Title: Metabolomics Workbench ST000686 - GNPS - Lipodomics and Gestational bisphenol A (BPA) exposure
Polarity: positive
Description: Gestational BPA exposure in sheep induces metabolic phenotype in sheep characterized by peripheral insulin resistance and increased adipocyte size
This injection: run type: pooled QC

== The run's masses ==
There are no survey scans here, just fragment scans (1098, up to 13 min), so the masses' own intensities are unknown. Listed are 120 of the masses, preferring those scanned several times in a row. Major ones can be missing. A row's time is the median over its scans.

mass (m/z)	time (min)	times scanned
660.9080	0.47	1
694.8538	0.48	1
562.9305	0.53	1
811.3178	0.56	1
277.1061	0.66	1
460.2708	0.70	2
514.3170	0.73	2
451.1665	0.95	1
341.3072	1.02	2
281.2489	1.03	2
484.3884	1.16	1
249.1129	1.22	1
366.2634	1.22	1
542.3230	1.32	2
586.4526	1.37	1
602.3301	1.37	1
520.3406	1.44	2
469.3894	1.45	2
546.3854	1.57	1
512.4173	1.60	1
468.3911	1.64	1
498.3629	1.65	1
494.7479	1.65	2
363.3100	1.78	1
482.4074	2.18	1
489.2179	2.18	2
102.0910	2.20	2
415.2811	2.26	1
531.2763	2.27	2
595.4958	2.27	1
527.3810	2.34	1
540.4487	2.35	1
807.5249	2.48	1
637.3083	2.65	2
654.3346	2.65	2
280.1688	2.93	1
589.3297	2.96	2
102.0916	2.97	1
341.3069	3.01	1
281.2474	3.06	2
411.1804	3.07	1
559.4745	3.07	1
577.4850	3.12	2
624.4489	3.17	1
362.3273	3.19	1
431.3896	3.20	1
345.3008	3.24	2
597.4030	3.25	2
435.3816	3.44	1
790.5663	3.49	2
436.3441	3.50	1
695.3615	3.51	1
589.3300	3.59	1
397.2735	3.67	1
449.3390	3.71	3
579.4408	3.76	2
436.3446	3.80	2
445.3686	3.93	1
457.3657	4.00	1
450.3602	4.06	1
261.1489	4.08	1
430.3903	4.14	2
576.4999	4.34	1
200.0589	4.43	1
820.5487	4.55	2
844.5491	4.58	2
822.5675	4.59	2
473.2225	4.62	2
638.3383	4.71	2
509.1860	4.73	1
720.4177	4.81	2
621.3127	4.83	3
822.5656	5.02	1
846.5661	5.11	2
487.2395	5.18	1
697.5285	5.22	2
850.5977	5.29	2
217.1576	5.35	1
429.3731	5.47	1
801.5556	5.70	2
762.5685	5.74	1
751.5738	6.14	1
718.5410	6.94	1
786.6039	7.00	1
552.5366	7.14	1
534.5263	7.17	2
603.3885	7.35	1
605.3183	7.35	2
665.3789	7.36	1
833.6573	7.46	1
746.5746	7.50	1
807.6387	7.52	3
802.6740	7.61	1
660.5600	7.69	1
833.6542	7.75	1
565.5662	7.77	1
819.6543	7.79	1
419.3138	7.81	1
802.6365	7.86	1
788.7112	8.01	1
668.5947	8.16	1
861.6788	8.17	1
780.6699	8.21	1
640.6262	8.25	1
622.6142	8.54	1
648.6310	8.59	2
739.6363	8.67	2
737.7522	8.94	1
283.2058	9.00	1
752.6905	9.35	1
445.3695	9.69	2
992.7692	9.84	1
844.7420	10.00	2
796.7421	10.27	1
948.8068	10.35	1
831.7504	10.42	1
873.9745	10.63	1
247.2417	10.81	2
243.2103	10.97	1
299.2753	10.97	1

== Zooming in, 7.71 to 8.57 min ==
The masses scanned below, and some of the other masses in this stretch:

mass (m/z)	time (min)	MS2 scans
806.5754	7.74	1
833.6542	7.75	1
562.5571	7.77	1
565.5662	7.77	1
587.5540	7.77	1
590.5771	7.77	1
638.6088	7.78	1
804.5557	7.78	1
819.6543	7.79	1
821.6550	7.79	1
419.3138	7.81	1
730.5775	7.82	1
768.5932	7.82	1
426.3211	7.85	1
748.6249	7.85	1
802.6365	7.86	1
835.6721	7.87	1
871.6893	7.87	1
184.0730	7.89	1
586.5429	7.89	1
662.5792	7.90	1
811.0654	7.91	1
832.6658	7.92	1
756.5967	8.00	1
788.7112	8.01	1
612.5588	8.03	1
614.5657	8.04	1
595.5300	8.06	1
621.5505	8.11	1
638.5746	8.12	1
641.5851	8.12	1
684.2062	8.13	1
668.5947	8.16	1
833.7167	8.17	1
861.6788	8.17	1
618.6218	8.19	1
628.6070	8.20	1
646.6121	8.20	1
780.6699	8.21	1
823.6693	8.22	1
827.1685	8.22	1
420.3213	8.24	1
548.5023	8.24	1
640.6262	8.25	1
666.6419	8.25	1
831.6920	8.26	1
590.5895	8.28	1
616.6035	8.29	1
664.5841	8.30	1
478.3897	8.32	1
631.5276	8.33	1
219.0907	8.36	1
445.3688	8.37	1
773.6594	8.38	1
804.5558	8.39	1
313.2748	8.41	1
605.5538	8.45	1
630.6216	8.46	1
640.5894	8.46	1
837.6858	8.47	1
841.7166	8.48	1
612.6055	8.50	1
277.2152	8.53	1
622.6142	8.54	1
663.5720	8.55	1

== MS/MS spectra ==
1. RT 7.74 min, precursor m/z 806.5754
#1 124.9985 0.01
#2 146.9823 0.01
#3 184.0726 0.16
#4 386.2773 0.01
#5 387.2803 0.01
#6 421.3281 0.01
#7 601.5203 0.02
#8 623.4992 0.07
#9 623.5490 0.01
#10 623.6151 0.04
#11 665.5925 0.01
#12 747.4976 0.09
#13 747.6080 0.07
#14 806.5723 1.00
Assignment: C46H81NO8P+; most likely C46H80NO8P as [M+H]+. No structure assigned. Estimated probability 0.88. Class: Glycerophospholipids.
Peak formulas, by exact mass:
m/z 806.5723 C46H81NO8P+ precursor
m/z 747.4976 C43H72O8P+
m/z 623.6151 C44H79O+
m/z 623.5490 C39H76O3P+
m/z 601.5203 C39H69O4+
m/z 421.3281 C26H45O4+
m/z 184.0726 C5H15NO4P+
m/z 124.9985 C2H6O4P+

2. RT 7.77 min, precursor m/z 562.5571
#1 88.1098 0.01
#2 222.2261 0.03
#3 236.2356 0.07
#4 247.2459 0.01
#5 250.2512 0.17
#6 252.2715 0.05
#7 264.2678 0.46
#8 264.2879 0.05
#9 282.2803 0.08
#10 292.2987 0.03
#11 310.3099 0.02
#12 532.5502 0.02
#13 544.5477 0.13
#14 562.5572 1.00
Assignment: Cer 37:1;O2, C37H73NO3, [M+H-H2O]+; ceramide by its class-specific fragments.
Peak formulas, by exact mass:
m/z 562.5572 C37H72NO2+ precursor
m/z 544.5477 C37H70NO+
m/z 310.3099 C20H40NO+
m/z 292.2987 C20H38N+
m/z 282.2803 C18H36NO+
m/z 264.2678 C18H34N+
m/z 250.2512 C17H32N+
m/z 236.2356 C16H30N+

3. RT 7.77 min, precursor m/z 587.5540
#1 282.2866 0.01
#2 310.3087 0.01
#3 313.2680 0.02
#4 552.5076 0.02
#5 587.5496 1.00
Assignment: The ion is C36H72N2NaO2+. Another ion of the same compound would help confirm this.

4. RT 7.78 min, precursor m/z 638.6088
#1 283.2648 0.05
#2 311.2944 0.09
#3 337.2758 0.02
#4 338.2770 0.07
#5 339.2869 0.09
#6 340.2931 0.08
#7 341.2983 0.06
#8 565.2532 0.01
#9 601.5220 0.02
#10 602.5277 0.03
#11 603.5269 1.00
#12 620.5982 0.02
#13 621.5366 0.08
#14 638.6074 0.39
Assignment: Ion formula probably C40H80NO4+. A better scan would help confirm this. Some main peaks are unassigned, so the spectrum may be mixed.

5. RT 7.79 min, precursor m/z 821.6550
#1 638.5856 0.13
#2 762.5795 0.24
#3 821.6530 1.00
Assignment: C46H91N2NaO6P+; most likely C46H91N2O6P as [M+Na]+. No structure assigned. Estimated probability 0.98. Class: Sphingolipids.
Peak formulas, by exact mass:
m/z 821.6530 C46H91N2NaO6P+ precursor
m/z 762.5795 C43H82NNaO6P+

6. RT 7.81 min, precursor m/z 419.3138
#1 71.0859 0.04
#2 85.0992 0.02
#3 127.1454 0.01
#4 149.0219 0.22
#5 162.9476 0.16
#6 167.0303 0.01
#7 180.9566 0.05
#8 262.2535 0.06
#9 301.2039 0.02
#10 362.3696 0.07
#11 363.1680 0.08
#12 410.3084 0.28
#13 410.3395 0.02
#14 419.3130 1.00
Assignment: Ion formula probably C26H43O4+. A better scan would help confirm this.

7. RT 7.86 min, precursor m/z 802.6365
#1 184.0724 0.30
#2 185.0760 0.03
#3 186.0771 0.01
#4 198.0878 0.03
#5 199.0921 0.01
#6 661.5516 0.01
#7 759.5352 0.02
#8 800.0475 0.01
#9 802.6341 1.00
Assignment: [M+H]+ of PC 37:1, C45H88NO8P (rule-based lipid annotation).
Peak formulas, by exact mass:
m/z 802.6341 C45H89NO8P+ precursor
m/z 661.5516 C38H78O6P+
m/z 198.0878 C6H17NO4P+
m/z 184.0724 C5H15NO4P+

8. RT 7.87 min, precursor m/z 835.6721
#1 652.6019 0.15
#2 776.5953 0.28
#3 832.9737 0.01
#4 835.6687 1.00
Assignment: Probably SM 42:2;O2, C47H93N2O6P, as [M+Na]+. Estimated probability 0.78.
Peak formulas, by exact mass:
m/z 835.6687 C47H93N2NaO6P+ precursor
m/z 776.5953 C44H84NNaO6P+

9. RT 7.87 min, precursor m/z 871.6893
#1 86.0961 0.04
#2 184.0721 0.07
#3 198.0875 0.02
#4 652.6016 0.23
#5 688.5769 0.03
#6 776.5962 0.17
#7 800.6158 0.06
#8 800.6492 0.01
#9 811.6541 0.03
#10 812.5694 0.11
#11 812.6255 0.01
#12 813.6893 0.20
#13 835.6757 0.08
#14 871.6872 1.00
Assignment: C49H96N2O8P+; most likely C49H92NO8P as [M+NH4]+. No structure assigned. A better scan would help confirm this. Estimated probability 0.74.
Peak formulas, by exact mass:
m/z 871.6872 C49H96N2O8P+ precursor
m/z 811.6541 C48H92O7P+
m/z 800.6492 C46H91NO7P+
m/z 800.6158 C45H87NO8P+
m/z 776.5962 C46H83NO6P+
m/z 198.0875 C6H17NO4P+
m/z 184.0721 C5H15NO4P+
m/z 86.0961 C5H12N+

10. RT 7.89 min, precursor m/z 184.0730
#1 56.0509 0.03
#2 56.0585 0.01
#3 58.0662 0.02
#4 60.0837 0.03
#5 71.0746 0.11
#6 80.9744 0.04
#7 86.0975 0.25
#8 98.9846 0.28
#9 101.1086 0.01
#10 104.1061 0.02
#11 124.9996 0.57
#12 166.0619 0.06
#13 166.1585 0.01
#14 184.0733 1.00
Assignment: The ion is C5H15NO4P+. Estimated probability 1.00.
Peak formulas, by exact mass:
m/z 184.0733 C5H15NO4P+ precursor
m/z 166.0619 C5H13NO3P+
m/z 124.9996 C2H6O4P+
m/z 98.9846 H4O4P+
m/z 86.0975 C5H12N+
m/z 80.9744 H2O3P+

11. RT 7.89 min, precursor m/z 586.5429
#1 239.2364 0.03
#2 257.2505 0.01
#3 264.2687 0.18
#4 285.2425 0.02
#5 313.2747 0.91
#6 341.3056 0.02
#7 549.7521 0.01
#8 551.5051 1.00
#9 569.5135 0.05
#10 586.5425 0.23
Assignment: Level 3: DG 16:0_16:0 | C35H68O5 | [M+NH4]+.
Peak formulas, by exact mass:
m/z 586.5425 C35H72NO5+ precursor
m/z 569.5135 C35H69O5+
m/z 551.5051 C35H67O4+
m/z 313.2747 C19H37O3+
m/z 264.2687 C18H34N+

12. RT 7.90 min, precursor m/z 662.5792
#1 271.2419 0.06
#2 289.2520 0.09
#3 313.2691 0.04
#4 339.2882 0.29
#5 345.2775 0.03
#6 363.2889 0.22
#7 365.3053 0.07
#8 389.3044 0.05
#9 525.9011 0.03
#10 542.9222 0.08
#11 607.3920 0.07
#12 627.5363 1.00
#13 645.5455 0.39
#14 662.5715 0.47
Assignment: C41H76NO5+; most likely C41H72O5 as [M+NH4]+. No structure assigned. Estimated probability 0.97. Class: Glycerolipids.
Peak formulas, by exact mass:
m/z 662.5715 C41H76NO5+ precursor
m/z 645.5455 C41H73O5+
m/z 627.5363 C41H71O4+
m/z 389.3044 C25H41O3+
m/z 365.3053 C23H41O3+
m/z 363.2889 C23H39O3+
m/z 339.2882 C21H39O3+
m/z 289.2520 C20H33O+
m/z 271.2419 C20H31+

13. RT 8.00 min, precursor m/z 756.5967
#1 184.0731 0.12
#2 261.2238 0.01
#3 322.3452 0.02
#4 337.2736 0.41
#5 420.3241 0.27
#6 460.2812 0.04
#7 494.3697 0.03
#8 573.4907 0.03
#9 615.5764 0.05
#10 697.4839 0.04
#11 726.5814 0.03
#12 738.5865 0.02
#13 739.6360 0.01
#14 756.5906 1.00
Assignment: The ion is C43H83NO7P+. Estimated probability 1.00. Class: Glycerophospholipids.
Peak formulas, by exact mass:
m/z 756.5906 C43H83NO7P+ precursor
m/z 726.5814 C42H81NO6P+
m/z 460.2812 C23H43NO6P+
m/z 420.3241 C22H47NO4P+
m/z 337.2736 C21H37O3+
m/z 322.3452 C22H44N+
m/z 184.0731 C5H15NO4P+

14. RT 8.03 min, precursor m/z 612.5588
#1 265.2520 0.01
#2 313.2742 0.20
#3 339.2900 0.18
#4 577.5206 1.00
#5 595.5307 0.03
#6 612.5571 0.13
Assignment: Level 3: DG 16:0_18:1 | C37H70O5 | [M+NH4]+.
Peak formulas, by exact mass:
m/z 612.5571 C37H74NO5+ precursor
m/z 577.5206 C37H69O4+
m/z 339.2900 C21H39O3+
m/z 313.2742 C19H37O3+

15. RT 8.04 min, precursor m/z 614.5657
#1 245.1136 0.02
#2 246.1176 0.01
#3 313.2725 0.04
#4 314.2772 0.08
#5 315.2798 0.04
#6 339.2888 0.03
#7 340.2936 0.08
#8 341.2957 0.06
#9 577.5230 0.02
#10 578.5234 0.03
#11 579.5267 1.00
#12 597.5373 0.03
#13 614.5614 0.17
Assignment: The ion is C37H74NO5+. Estimated probability 0.98. Class: Glycerolipids. What was isolated is the M+2 isotope of that ion.

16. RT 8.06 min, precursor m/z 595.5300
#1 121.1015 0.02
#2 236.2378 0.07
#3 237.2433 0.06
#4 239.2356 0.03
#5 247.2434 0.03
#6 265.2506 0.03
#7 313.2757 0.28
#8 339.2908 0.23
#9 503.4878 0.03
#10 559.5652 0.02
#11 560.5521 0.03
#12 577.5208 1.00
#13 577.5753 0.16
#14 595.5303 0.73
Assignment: Appears at about the same time as scan 14, and together they fit one molecule, C37H70O5, as [M+NH4]+ there and [M+H]+ here. The ion is then C37H71O5+.
Peak formulas, by exact mass:
m/z 595.5303 C37H71O5+ precursor
m/z 577.5208 C37H69O4+
m/z 339.2908 C21H39O3+
m/z 313.2757 C19H37O3+

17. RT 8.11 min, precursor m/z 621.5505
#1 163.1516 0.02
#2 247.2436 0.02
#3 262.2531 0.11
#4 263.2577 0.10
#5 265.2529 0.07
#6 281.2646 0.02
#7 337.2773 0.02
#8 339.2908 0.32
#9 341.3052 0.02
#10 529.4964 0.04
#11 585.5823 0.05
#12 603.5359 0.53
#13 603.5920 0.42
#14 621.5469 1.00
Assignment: Ion formula probably C39H73O5+.
Peak formulas, by exact mass:
m/z 621.5469 C39H73O5+ precursor
m/z 603.5359 C39H71O4+
m/z 529.4964 C36H65O2+
m/z 339.2908 C21H39O3+
m/z 265.2529 C18H33O+
m/z 247.2436 C18H31+

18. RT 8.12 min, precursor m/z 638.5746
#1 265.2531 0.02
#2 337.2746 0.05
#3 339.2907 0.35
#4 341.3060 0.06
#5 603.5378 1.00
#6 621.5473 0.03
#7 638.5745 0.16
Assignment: diacylglycerol; DG 18:1_18:1; C39H72O5; [M+NH4]+.
Peak formulas, by exact mass:
m/z 638.5745 C39H76NO5+ precursor
m/z 603.5378 C39H71O4+
m/z 341.3060 C21H41O3+
m/z 339.2907 C21H39O3+
m/z 337.2746 C21H37O3+

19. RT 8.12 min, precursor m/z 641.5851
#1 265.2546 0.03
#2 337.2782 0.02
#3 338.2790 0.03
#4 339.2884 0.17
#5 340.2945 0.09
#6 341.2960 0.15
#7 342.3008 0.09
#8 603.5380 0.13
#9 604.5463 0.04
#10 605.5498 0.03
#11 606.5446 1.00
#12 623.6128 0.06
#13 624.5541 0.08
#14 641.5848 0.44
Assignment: Candidate ion formulas, none certain: C38H77N2O5+ 0.27. Neutral losses: H2O + NH3 to 606.5446.

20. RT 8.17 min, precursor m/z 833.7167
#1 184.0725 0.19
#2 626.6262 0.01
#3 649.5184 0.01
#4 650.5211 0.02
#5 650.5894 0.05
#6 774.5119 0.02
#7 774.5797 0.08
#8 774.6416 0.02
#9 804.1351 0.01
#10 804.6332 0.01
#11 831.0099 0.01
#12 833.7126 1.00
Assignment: C47H98N2O7P+; most likely C47H97N2O7P as [M+H]+. No structure assigned. Estimated probability 0.91.
Peak formulas, by exact mass:
m/z 833.7126 C47H98N2O7P+ precursor
m/z 774.6416 C44H89NO7P+
m/z 650.5894 C37H81NO5P+
m/z 184.0725 C5H15NO4P+

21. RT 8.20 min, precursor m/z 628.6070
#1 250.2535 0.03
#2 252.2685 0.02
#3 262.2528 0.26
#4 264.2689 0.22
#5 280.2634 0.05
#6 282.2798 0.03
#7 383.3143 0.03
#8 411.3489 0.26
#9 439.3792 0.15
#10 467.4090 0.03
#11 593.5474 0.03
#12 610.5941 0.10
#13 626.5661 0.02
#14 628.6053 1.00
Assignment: The ion is C42H78NO2+. A better scan would help confirm this. Estimated probability 0.96.
Peak formulas, by exact mass:
m/z 628.6053 C42H78NO2+ precursor
m/z 610.5941 C42H76NO+
m/z 282.2798 C18H36NO+
m/z 280.2634 C18H34NO+
m/z 264.2689 C18H34N+
m/z 262.2528 C18H32N+
m/z 252.2685 C17H34N+
m/z 250.2535 C17H32N+

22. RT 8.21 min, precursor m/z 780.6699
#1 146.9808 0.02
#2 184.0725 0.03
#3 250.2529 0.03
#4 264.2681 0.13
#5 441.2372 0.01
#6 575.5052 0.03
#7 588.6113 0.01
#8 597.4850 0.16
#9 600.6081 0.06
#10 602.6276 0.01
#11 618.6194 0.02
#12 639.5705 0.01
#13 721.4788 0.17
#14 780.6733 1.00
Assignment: Ion formula probably C47H90NO7+.

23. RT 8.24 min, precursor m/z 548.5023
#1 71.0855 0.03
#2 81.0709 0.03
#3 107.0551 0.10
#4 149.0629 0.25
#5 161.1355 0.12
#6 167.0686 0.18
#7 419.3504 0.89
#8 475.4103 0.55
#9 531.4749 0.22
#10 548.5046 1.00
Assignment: Likely Irganox 1076, CCCCCCCCCCCCCCCCCCOC(=O)CCc1cc(C(C)(C)C)c(O)c(C(C)(C)C)c1 or a close isomer (C35H62O3, [M+NH4]+). Estimated probability 0.75. Class: Fatty Acyls.
Peak formulas, by exact mass:
m/z 548.5046 C35H66NO3+ precursor
m/z 531.4749 C35H63O3+
m/z 475.4103 C31H55O3+
m/z 419.3504 C27H47O3+
m/z 167.0686 C9H11O3+

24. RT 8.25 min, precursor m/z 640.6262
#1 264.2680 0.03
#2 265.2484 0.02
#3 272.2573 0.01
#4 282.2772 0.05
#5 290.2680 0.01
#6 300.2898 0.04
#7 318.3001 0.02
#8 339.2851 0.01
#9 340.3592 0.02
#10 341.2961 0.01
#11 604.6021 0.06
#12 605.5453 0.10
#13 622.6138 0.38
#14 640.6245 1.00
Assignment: A weak lead: Cer 40:0;O3, C40H81NO4, [M+H]+. Estimated probability 0.52.
Peak formulas, by exact mass:
m/z 640.6245 C40H82NO4+ precursor
m/z 622.6138 C40H80NO3+
m/z 604.6021 C40H78NO2+
m/z 340.3592 C22H46NO+
m/z 318.3001 C18H40NO3+
m/z 300.2898 C18H38NO2+
m/z 282.2772 C18H36NO+
m/z 264.2680 C18H34N+

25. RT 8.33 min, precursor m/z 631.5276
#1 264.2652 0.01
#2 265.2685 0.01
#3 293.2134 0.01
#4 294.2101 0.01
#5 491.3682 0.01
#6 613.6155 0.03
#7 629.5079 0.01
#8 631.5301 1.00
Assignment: The ion is C38H72NaO5+. Another ion of the same compound would help confirm this.

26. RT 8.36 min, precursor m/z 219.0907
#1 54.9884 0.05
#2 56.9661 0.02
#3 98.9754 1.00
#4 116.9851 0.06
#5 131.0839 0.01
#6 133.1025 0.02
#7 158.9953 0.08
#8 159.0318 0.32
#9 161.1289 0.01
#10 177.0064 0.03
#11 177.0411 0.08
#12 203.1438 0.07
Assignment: Reads as metal adduct ion. Estimated probability 0.71.

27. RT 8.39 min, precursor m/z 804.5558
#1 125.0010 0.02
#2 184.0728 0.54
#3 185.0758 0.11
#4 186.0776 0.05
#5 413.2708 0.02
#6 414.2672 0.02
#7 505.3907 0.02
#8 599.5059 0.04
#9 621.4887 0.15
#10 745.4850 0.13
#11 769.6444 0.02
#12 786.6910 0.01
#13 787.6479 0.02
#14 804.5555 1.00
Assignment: Probably PC 38:7, C46H78NO8P, as [M+H]+. A better scan would help confirm this. Estimated probability 0.71.
Peak formulas, by exact mass:
m/z 804.5555 C46H79NO8P+ precursor
m/z 745.4850 C43H70O8P+
m/z 599.5059 C39H67O4+
m/z 184.0728 C5H15NO4P+

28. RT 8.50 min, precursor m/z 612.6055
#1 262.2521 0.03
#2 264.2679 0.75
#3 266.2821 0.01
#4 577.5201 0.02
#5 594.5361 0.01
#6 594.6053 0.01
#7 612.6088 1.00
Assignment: Ion formula probably C42H78NO+. Another ion of the same compound would help confirm this. Estimated probability 0.75.
Peak formulas, by exact mass:
m/z 612.6088 C42H78NO+ precursor
m/z 264.2679 C18H34N+

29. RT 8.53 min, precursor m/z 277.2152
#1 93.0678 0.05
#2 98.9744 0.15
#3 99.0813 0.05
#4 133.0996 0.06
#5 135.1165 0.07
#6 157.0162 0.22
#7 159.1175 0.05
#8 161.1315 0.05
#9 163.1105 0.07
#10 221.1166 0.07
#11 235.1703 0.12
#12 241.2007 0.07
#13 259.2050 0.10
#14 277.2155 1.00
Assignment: Ion formula probably C18H29O2+. A better scan would help confirm this.

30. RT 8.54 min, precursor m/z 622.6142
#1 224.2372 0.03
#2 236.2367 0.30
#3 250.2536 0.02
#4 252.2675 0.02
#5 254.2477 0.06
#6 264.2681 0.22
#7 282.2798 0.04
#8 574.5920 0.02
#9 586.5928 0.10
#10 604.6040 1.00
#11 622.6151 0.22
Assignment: A weak lead: Cer 40:1;O2, C40H79NO3, [M+H]+. Estimated probability 0.56.
Peak formulas, by exact mass:
m/z 622.6151 C40H80NO3+ precursor
m/z 604.6040 C40H78NO2+
m/z 586.5928 C40H76NO+
m/z 264.2681 C18H34N+
m/z 254.2477 C16H32NO+
m/z 236.2367 C16H30N+

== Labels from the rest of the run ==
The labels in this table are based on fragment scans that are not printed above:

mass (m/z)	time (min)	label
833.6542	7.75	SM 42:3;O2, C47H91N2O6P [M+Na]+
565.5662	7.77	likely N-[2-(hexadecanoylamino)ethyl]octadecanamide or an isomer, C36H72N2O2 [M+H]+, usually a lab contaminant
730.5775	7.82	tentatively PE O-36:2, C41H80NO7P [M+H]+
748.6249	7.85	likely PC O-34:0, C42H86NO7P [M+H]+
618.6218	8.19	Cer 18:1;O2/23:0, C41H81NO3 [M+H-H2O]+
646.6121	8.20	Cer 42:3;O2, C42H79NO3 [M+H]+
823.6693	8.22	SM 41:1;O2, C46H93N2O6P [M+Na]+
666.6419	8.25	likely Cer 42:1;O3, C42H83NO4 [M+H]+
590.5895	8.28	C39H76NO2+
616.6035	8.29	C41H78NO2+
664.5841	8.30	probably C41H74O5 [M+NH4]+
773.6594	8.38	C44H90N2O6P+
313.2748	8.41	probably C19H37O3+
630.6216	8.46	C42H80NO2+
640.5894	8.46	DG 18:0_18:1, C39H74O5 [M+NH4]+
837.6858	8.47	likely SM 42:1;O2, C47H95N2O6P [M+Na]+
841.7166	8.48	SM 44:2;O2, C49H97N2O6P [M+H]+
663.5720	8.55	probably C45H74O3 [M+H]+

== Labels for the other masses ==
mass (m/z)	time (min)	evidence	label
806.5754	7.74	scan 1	probably C46H80NO8P [M+H]+
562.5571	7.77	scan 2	Cer 37:1;O2, C37H73NO3 [M+H-H2O]+
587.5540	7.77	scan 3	probably C36H72N2NaO2+
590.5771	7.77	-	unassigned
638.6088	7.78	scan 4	tentatively C40H80NO4+ (the spectrum may be mixed)
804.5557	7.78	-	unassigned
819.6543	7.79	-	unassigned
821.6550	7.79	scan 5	probably C46H91N2O6P [M+Na]+
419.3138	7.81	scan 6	tentatively C26H43O4+
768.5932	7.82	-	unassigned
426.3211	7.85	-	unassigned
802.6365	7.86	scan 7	PC 37:1, C45H88NO8P [M+H]+
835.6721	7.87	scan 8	likely SM 42:2;O2, C47H93N2O6P [M+Na]+
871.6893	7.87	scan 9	probably C49H92NO8P [M+NH4]+
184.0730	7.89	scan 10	C5H15NO4P+
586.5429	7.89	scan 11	DG 16:0_16:0, C35H68O5 [M+NH4]+
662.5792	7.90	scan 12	probably C41H72O5 [M+NH4]+
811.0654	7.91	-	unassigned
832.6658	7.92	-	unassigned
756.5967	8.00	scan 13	C43H83NO7P+
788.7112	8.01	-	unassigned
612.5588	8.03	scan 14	DG 16:0_18:1, C37H70O5 [M+NH4]+
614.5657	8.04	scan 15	perhaps an isotope peak of C37H74NO5+
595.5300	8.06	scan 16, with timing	probably [M+H]+ of the molecule that gives 612.5588 (DG 16:0_18:1)
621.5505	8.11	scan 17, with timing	probably [M+H]+ of the molecule that gives 638.5746 (DG 18:1_18:1)
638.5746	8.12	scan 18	DG 18:1_18:1, C39H72O5 [M+NH4]+
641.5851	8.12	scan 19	unassigned
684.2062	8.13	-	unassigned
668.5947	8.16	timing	probably [M+Na]+ of the molecule that gives 646.6121 (Cer 42:3;O2)
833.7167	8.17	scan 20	probably C47H97N2O7P [M+H]+
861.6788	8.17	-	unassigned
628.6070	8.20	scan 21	probably C42H78NO2+
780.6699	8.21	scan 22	tentatively C47H90NO7+
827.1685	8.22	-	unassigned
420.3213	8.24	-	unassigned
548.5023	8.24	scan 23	likely Irganox 1076 or an isomer, C35H62O3 [M+NH4]+, usually a lab contaminant
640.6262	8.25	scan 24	tentatively Cer 40:0;O3, C40H81NO4 [M+H]+
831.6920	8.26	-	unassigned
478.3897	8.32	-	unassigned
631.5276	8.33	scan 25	probably C38H72NaO5+
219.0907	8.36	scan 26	probably a metal adduct ion
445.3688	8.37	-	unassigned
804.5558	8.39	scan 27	likely PC 38:7, C46H78NO8P [M+H]+
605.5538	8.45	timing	probably [M+H-H2O]+ of the molecule that gives 640.5894 (DG 18:0_18:1)
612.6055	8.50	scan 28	tentatively C42H78NO+
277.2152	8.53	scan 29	tentatively C18H29O2+
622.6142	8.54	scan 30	tentatively Cer 40:1;O2, C40H79NO3 [M+H]+

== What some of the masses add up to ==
- At 8.03 min, 2 masses probably come from one molecule, DG 16:0_18:1 (C37H70O5): 612.5588 [M+NH4]+ and 595.5300 [M+H]+.
- At 8.12 min, 2 masses probably come from one molecule, DG 18:1_18:1 (C39H72O5): 638.5746 [M+NH4]+ and 621.5505 [M+H]+.
- At 8.20 min, 2 masses probably come from one molecule, Cer 42:3;O2 (C42H79NO3): 646.6121 [M+H]+ and 668.5947 [M+Na]+.
- At 8.46 min, 2 masses probably come from one molecule, DG 18:0_18:1 (C39H74O5): 640.5894 [M+NH4]+ and 605.5538 [M+H-H2O]+.